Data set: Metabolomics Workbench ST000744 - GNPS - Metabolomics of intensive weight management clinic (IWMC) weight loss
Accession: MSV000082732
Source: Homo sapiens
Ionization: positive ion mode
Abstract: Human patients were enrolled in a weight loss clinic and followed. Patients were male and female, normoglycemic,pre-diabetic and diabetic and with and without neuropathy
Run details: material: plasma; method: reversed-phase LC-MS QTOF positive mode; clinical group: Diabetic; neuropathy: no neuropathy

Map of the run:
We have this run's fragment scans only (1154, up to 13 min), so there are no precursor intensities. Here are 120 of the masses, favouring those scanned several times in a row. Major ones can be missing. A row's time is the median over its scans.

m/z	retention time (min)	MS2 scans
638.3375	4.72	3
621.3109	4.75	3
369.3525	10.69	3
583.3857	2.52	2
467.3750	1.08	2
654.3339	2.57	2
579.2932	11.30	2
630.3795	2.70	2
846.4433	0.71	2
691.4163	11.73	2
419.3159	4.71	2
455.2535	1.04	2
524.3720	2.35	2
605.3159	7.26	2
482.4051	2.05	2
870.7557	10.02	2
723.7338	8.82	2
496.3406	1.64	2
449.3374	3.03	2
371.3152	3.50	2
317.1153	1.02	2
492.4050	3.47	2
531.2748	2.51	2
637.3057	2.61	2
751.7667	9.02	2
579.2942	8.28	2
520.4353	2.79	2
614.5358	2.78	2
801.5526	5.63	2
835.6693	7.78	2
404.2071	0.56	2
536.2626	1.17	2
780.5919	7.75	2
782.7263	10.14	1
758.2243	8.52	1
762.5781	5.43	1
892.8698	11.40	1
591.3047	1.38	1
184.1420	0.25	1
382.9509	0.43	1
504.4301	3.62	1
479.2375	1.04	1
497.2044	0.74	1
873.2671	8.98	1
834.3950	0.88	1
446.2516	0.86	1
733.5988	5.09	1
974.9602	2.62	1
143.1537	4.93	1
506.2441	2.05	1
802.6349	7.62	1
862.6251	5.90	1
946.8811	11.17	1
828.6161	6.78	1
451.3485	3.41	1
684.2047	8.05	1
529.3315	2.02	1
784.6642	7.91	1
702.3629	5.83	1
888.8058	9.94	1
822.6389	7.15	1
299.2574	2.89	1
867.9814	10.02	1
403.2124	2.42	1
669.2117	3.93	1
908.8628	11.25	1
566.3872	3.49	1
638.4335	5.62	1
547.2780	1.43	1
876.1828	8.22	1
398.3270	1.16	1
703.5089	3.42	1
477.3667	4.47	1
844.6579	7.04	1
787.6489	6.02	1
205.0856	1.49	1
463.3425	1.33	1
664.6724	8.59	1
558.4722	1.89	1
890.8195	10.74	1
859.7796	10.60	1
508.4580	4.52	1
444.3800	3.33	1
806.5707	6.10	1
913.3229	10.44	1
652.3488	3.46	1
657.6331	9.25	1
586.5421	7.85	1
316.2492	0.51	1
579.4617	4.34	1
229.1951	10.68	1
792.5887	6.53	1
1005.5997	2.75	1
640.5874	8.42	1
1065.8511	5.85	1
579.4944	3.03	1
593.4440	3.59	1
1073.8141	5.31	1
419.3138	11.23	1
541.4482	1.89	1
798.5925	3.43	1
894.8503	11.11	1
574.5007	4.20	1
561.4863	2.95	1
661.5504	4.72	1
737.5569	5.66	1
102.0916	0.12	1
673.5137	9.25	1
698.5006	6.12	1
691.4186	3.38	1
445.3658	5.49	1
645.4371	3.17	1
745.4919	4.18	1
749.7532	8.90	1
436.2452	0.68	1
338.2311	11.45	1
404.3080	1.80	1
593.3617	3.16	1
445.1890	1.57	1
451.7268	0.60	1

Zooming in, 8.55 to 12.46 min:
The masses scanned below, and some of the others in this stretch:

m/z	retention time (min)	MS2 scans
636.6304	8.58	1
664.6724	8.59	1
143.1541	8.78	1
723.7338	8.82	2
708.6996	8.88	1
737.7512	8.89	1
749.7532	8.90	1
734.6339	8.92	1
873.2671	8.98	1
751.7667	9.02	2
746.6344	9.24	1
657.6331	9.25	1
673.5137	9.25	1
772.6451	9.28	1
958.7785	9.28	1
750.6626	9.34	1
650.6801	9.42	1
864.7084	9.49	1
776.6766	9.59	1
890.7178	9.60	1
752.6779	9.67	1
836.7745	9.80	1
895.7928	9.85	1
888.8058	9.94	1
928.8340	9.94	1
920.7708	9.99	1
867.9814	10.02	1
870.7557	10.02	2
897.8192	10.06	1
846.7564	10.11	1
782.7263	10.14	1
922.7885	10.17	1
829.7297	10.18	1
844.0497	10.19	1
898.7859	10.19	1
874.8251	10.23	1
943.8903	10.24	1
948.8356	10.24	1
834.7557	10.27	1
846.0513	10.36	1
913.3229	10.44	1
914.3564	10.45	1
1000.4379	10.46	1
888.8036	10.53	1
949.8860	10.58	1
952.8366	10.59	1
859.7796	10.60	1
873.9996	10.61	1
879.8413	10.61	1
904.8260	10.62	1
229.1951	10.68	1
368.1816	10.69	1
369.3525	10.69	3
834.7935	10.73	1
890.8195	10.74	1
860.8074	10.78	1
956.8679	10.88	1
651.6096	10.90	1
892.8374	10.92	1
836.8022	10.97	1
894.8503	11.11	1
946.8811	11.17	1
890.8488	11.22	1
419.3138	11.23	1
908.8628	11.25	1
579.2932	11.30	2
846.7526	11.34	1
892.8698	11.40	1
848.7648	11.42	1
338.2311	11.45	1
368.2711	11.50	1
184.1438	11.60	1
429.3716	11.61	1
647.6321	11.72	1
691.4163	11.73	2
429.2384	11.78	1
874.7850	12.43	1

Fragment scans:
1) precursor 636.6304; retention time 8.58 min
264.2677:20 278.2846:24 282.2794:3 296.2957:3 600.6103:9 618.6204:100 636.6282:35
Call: Ion C41H82NO3+, likely [M+H]+ of C41H81NO3; structure open. (p = 0.99). Likely class: Sphingolipids.
Peak formulas, by exact mass: 636.6282 = C41H82NO3+ precursor; 618.6204 = C41H80NO2+ (loss of H2O); 600.6103 = C41H78NO+ (loss of 2 H2O); 278.2846 = C19H36N+; 264.2677 = C18H34N+

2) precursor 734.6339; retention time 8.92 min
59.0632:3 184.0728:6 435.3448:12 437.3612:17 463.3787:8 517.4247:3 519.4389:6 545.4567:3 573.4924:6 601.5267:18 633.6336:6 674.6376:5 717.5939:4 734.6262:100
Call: The ion is best explained as C45H84NO6+.
Peak formulas, by exact mass: 734.6262 = C45H84NO6+ precursor; 545.4567 = C35H61O4+ (loss of C10H23NO2); 519.4389 = C33H59O4+; 517.4247 = C33H57O4+; 463.3787 = C29H51O4+; 437.3612 = C27H49O4+; 435.3448 = C27H47O4+

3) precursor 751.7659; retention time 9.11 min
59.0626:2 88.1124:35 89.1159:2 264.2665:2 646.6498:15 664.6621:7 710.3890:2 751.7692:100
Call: Low-mass fragments fit 88.1124 C5H14N+. Tentative formulas, best first: C48H99N2O3+, score 0.24.

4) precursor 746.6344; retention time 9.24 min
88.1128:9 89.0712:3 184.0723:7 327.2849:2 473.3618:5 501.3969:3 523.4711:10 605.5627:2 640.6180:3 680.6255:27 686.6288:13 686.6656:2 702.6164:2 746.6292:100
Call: Low-mass fragments fit 89.0712 C3H9N2O+, 88.1128 C5H14N+.

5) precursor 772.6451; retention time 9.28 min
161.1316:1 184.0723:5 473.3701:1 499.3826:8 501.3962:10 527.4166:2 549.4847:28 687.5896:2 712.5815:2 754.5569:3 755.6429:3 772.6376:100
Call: Ion formula C46H87NNaO6+; adduct and structure open. This ion alone may not settle the call. (p = 0.97).
Peak formulas, by exact mass: 772.6376 = C46H87NNaO6+ precursor; 712.5815 = C43H79NNaO5+ (loss of C3H8O)

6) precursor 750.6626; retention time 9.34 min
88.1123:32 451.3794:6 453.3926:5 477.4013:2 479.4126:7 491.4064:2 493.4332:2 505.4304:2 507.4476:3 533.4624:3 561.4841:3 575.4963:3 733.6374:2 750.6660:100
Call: Ion formula C46H88NO6+; adduct and structure open. (p = 1.00). Likely class: Glycerolipids.
Peak formulas, by exact mass: 750.6660 = C46H88NO6+ precursor; 561.4841 = C36H65O4+ (loss of C10H23NO2); 491.4064 = C31H55O4+; 453.3926 = C28H53O4+; 451.3794 = C28H51O4+

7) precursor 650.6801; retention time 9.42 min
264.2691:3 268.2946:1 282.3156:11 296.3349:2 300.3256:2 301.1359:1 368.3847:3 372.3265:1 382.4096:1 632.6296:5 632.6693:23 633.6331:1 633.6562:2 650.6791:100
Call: Ion C43H88NO2+, likely [M+H]+ of C43H87NO2; structure open. (p = 0.92).
Ranked candidates for C43H87NO2 [M+H]+: CCCCCCCCCCCCCCCCCCCCCCCC(=O)NC(CC)C(O)CCCCCCCCCCCCCCC (in silico), p=8%; CCCCCCCCCCCCCCCCCCCCCCCC(=O)NC(C)C(O)CCCCCCCCCCCCCCCC (in silico), p=7%; none of these, p=85%
Peak formulas, by exact mass: 650.6791 = C43H88NO2+ precursor; 633.6562 = C43H85O2+ (loss of NH3); 632.6693 = C43H86NO+ (loss of H2O); 300.3256 = C19H42NO+; 282.3156 = C19H40N+; 264.2691 = C18H34N+

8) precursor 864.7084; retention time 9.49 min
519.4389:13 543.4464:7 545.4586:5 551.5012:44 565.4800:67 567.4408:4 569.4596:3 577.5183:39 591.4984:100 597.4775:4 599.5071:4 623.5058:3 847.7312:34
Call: Best ion formula, uncertain: C55H94NO6+.
Peak formulas, by exact mass: 591.4984 = C37H67O5+; 577.5183 = C37H69O4+; 565.4800 = C35H65O5+; 551.5012 = C35H67O4+; 519.4389 = C33H59O4+

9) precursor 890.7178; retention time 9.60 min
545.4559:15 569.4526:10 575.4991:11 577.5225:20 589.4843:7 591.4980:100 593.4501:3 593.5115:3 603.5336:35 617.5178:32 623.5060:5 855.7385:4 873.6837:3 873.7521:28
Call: Ion formula C57H96NO6+; adduct and structure open. (p = 0.99). Likely class: Glycerolipids.
Peak formulas, by exact mass: 623.5060 = C41H67O4+; 617.5178 = C42H67NO2+•; 603.5336 = C39H71O4+; 591.4980 = C37H67O5+; 577.5225 = C40H67NO+•; 575.4991 = C37H67O4+; 569.4526 = C37H61O4+; 545.4559 = C35H61O4+

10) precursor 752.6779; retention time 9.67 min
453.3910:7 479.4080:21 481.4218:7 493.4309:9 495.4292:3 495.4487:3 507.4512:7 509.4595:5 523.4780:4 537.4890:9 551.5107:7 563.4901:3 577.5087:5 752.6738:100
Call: Ion formula C46H90NO6+; adduct and structure open. (p = 0.98). Likely class: Glycerolipids.
Peak formulas, by exact mass: 752.6738 = C46H90NO6+ precursor; 577.5087 = C36H67NO4+•; 563.4901 = C35H65NO4+•; 537.4890 = C34H65O4+; 481.4218 = C30H57O4+; 479.4080 = C30H55O4+; 453.3910 = C28H53O4+

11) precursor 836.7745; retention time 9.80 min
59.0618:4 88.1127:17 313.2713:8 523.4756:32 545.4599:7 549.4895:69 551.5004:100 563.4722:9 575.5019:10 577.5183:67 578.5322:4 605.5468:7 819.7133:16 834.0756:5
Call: Ion formula C52H102NO6+; adduct and structure open. (p = 0.93). Likely class: Glycerolipids.
Peak formulas, by exact mass: 605.5468 = C39H73O4+; 577.5183 = C37H69O4+; 551.5004 = C35H67O4+; 549.4895 = C35H65O4+; 313.2713 = C19H37O3+

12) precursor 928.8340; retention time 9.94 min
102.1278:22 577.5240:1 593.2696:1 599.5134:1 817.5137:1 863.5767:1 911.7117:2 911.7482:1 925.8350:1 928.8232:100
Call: Ion formula C59H110NO6+; adduct and structure open. (p = 0.93) Likely class: Glycerolipids. A better scan would help confirm this.

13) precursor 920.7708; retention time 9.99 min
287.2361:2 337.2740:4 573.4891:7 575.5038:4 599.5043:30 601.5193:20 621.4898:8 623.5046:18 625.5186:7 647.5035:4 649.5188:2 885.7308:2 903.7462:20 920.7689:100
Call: Ion formula C59H102NO6+; adduct and structure open. (p = 1.00). Likely class: Glycerolipids.
Peak formulas, by exact mass: 920.7689 = C59H102NO6+ precursor; 903.7462 = C59H99O6+ (loss of NH3); 885.7308 = C59H97O5+ (loss of H2O + NH3); 649.5188 = C43H69O4+; 647.5035 = C43H67O4+; 625.5186 = C41H69O4+; 623.5046 = C41H67O4+; 621.4898 = C41H65O4+; 601.5193 = C39H69O4+; 575.5038 = C37H67O4+; 337.2740 = C21H37O3+; 287.2361 = C20H31O+

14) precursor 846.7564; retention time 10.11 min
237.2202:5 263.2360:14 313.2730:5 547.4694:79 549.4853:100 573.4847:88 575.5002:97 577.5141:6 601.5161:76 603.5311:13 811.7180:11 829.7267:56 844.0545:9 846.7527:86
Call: triacylglycerol; TG 50:3; C53H96O6; [M+NH4]+.
Peak formulas, by exact mass: 846.7527 = C53H100NO6+ precursor; 829.7267 = C53H97O6+ (loss of NH3); 811.7180 = C53H95O5+ (loss of H2O + NH3); 603.5311 = C39H71O4+; 601.5161 = C39H69O4+; 577.5141 = C37H69O4+; 575.5002 = C37H67O4+; 573.4847 = C37H65O4+; 549.4853 = C35H65O4+; 547.4694 = C35H63O4+; 313.2730 = C19H37O3+; 263.2360 = C18H31O+; 237.2202 = C16H29O+

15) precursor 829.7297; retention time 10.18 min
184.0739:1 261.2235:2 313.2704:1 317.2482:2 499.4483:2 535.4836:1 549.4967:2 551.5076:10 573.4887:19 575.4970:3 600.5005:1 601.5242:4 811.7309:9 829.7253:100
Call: Comes out with scan 14, and the two masses fit one molecule, C53H96O6, as [M+NH4]+ there and [M+H]+ here. That would make the ion C53H97O6+.

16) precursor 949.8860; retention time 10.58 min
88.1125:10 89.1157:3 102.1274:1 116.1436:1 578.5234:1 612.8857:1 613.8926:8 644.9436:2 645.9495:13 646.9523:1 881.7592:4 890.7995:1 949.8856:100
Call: Low-mass fragments fit 116.1436 C7H18N+, 102.1274 C6H16N+, 88.1125 C5H14N+.

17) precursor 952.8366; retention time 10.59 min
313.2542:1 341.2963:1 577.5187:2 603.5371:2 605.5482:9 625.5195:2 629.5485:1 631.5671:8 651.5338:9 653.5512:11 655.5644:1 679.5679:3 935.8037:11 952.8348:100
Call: Ion formula C61H110NO6+; adduct and structure open. (p = 1.00). Likely class: Glycerolipids.
Peak formulas, by exact mass: 952.8348 = C61H110NO6+ precursor; 935.8037 = C61H107O6+ (loss of NH3); 679.5679 = C45H75O4+; 655.5644 = C43H75O4+; 653.5512 = C43H73O4+; 651.5338 = C43H71O4+; 629.5485 = C41H73O4+; 625.5195 = C41H69O4+; 605.5482 = C39H73O4+; 577.5187 = C37H69O4+

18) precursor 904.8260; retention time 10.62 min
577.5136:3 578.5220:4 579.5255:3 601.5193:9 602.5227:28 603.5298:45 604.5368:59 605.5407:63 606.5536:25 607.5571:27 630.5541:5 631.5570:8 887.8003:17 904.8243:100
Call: Best ion formula, uncertain: C57H108NO6+. What was isolated is the M+2 isotope of that ion. (p = 0.89)

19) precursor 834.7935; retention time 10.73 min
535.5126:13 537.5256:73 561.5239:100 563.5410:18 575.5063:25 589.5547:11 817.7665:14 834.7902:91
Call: Ion C53H104NO5+, likely [M+NH4]+ of C53H100O5; structure open. (p = 1.00). Likely class: Glycerolipids.
Peak formulas, by exact mass: 834.7902 = C53H104NO5+ precursor; 817.7665 = C53H101O5+ (loss of NH3); 589.5547 = C39H73O3+; 563.5410 = C37H71O3+; 561.5239 = C37H69O3+; 537.5256 = C35H69O3+

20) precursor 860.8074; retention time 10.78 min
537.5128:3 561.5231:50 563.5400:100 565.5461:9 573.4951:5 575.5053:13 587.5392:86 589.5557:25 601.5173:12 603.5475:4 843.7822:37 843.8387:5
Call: [M+NH4]+ of C55H102O5. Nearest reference: TG O-52:3; the fit is partial. Only the total of carbons and double bonds is known. Class: ether triacylglycerol.
Peak formulas, by exact mass: 587.5392 = C39H71O3+; 575.5053 = C37H67O4+; 563.5400 = C37H71O3+; 561.5231 = C37H69O3+

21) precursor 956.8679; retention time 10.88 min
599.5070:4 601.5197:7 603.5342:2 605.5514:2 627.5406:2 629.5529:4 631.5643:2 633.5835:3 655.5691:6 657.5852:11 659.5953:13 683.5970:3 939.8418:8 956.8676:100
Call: Ion formula C61H114NO6+; adduct and structure open. (p = 1.00). Likely class: Glycerolipids.
Peak formulas, by exact mass: 956.8676 = C61H114NO6+ precursor; 683.5970 = C45H79O4+; 659.5953 = C43H79O4+; 633.5835 = C41H77O4+; 631.5643 = C41H75O4+; 629.5529 = C41H73O4+; 605.5514 = C39H73O4+; 603.5342 = C39H71O4+; 601.5197 = C39H69O4+

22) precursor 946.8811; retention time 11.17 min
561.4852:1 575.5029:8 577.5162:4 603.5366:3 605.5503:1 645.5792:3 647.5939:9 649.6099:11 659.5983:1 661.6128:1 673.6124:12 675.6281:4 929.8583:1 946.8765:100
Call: Lipid: TG 57:2 (C60H112O6, [M+NH4]+).
Peak formulas, by exact mass: 946.8765 = C60H116NO6+ precursor; 675.6281 = C44H83O4+; 673.6124 = C44H81O4+; 661.6128 = C43H81O4+; 659.5983 = C43H79O4+; 649.6099 = C42H81O4+; 647.5939 = C42H79O4+; 645.5792 = C42H77O4+; 605.5503 = C39H73O4+; 603.5366 = C39H71O4+; 577.5162 = C37H69O4+; 575.5029 = C37H67O4+; 561.4852 = C36H65O4+

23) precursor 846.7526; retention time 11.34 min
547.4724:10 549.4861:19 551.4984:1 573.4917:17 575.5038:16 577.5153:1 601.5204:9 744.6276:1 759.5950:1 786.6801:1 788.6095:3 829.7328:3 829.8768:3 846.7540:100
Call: Ion formula C53H100NO6+; adduct and structure open. (p = 1.00). Likely class: Glycerolipids.
Peak formulas, by exact mass: 846.7540 = C53H100NO6+ precursor; 601.5204 = C39H69O4+; 577.5153 = C37H69O4+; 575.5038 = C37H67O4+; 551.4984 = C35H67O4+; 549.4861 = C35H65O4+; 547.4724 = C35H63O4+

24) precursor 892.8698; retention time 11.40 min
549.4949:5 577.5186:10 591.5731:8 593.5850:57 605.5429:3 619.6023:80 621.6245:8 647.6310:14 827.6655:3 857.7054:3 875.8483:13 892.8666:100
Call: Best ion formula, uncertain: C57H114NO5+.
Peak formulas, by exact mass: 892.8666 = C57H114NO5+ precursor; 647.6310 = C43H83O3+; 619.6023 = C41H79O3+; 593.5850 = C39H77O3+; 591.5731 = C39H75O3+

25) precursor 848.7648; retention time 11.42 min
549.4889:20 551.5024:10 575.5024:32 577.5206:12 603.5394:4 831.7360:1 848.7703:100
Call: Best ion formula, uncertain: C53H102NO6+.
Peak formulas, by exact mass: 848.7703 = C53H102NO6+ precursor; 577.5206 = C37H69O4+; 575.5024 = C37H67O4+; 551.5024 = C35H67O4+; 549.4889 = C35H65O4+

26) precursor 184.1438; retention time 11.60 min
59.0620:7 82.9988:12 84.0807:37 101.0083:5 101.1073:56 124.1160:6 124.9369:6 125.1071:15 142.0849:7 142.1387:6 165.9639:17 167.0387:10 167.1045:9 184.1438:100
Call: Best ion formula, uncertain: C9H18N3O+. The call may need more than this one scan. (p = 0.82).
Peak formulas, by exact mass: 184.1438 = C9H18N3O+ precursor; 125.1071 = C7H13N2+ (loss of C2H5NO); 101.1073 = C5H13N2+ (loss of C4H5NO); 84.0807 = C5H10N+ (loss of C4H8N2O)

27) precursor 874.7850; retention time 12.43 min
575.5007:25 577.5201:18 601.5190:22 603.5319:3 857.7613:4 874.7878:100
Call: triacylglycerol; TG 52:3; C55H100O6; [M+NH4]+. Only the total of carbons and double bonds is known.
Peak formulas, by exact mass: 874.7878 = C55H104NO6+ precursor; 857.7613 = C55H101O6+ (loss of NH3); 603.5319 = C39H71O4+; 601.5190 = C39H69O4+; 577.5201 = C37H69O4+; 575.5007 = C37H67O4+

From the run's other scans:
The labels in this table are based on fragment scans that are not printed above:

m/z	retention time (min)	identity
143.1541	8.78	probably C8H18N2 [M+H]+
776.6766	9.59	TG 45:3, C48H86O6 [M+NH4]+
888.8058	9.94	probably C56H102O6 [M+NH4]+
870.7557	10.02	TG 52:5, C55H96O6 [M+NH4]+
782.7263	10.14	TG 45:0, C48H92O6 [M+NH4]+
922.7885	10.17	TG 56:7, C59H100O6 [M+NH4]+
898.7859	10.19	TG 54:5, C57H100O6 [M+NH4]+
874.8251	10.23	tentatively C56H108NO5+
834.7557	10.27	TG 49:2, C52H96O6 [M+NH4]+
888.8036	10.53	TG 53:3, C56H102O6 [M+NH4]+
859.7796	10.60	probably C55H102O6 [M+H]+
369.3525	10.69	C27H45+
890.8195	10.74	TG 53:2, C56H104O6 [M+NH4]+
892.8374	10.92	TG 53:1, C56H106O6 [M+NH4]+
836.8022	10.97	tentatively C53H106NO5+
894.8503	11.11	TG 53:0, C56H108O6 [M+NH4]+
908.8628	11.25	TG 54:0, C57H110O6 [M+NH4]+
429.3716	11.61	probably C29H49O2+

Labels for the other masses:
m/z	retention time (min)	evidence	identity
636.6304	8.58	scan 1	probably C41H81NO3 [M+H]+
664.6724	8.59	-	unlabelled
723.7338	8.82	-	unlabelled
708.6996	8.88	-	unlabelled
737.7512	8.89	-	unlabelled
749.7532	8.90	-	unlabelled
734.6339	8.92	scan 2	C45H84NO6+
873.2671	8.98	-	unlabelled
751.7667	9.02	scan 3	unlabelled
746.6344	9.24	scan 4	unlabelled
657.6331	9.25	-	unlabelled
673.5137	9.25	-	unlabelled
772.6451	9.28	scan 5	probably C46H87NNaO6+
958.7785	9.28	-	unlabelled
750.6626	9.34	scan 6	C46H88NO6+
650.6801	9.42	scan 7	probably C43H87NO2 [M+H]+
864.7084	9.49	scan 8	tentatively C55H94NO6+
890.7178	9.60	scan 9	C57H96NO6+
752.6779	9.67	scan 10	C46H90NO6+
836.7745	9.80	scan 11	C52H102NO6+
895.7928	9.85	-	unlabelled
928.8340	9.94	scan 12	probably C59H110NO6+
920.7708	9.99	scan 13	C59H102NO6+
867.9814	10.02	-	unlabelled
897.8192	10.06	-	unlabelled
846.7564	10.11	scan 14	TG 50:3, C53H96O6 [M+NH4]+
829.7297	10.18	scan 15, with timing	probably [M+H]+ of the molecule that gives 846.7564 (TG 50:3)
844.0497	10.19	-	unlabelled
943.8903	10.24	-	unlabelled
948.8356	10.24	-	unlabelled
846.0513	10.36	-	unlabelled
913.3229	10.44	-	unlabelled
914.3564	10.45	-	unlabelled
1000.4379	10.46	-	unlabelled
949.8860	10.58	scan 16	unlabelled
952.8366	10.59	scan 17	C61H110NO6+
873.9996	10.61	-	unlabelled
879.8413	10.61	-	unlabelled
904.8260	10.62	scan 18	perhaps an isotope peak of C57H108NO6+
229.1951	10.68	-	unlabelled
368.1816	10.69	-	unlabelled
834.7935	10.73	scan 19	probably C53H100O5 [M+NH4]+
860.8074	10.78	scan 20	tentatively TG O-52:3 or an isomer, C55H102O5 [M+NH4]+
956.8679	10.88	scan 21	C61H114NO6+
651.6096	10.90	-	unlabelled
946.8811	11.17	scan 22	TG 57:2, C60H112O6 [M+NH4]+
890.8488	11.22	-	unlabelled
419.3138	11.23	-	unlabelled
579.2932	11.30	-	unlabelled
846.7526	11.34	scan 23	C53H100NO6+
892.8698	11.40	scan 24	tentatively C57H114NO5+
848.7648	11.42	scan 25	tentatively C53H102NO6+
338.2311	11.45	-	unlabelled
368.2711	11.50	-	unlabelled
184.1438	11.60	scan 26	tentatively C9H18N3O+
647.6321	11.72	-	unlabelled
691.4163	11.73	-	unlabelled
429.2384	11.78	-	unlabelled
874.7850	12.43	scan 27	TG 52:3, C55H100O6 [M+NH4]+

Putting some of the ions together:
- At 10.11 min, 2 masses probably come from one molecule, TG 50:3 (C53H96O6): 846.7564 [M+NH4]+ and 829.7297 [M+H]+.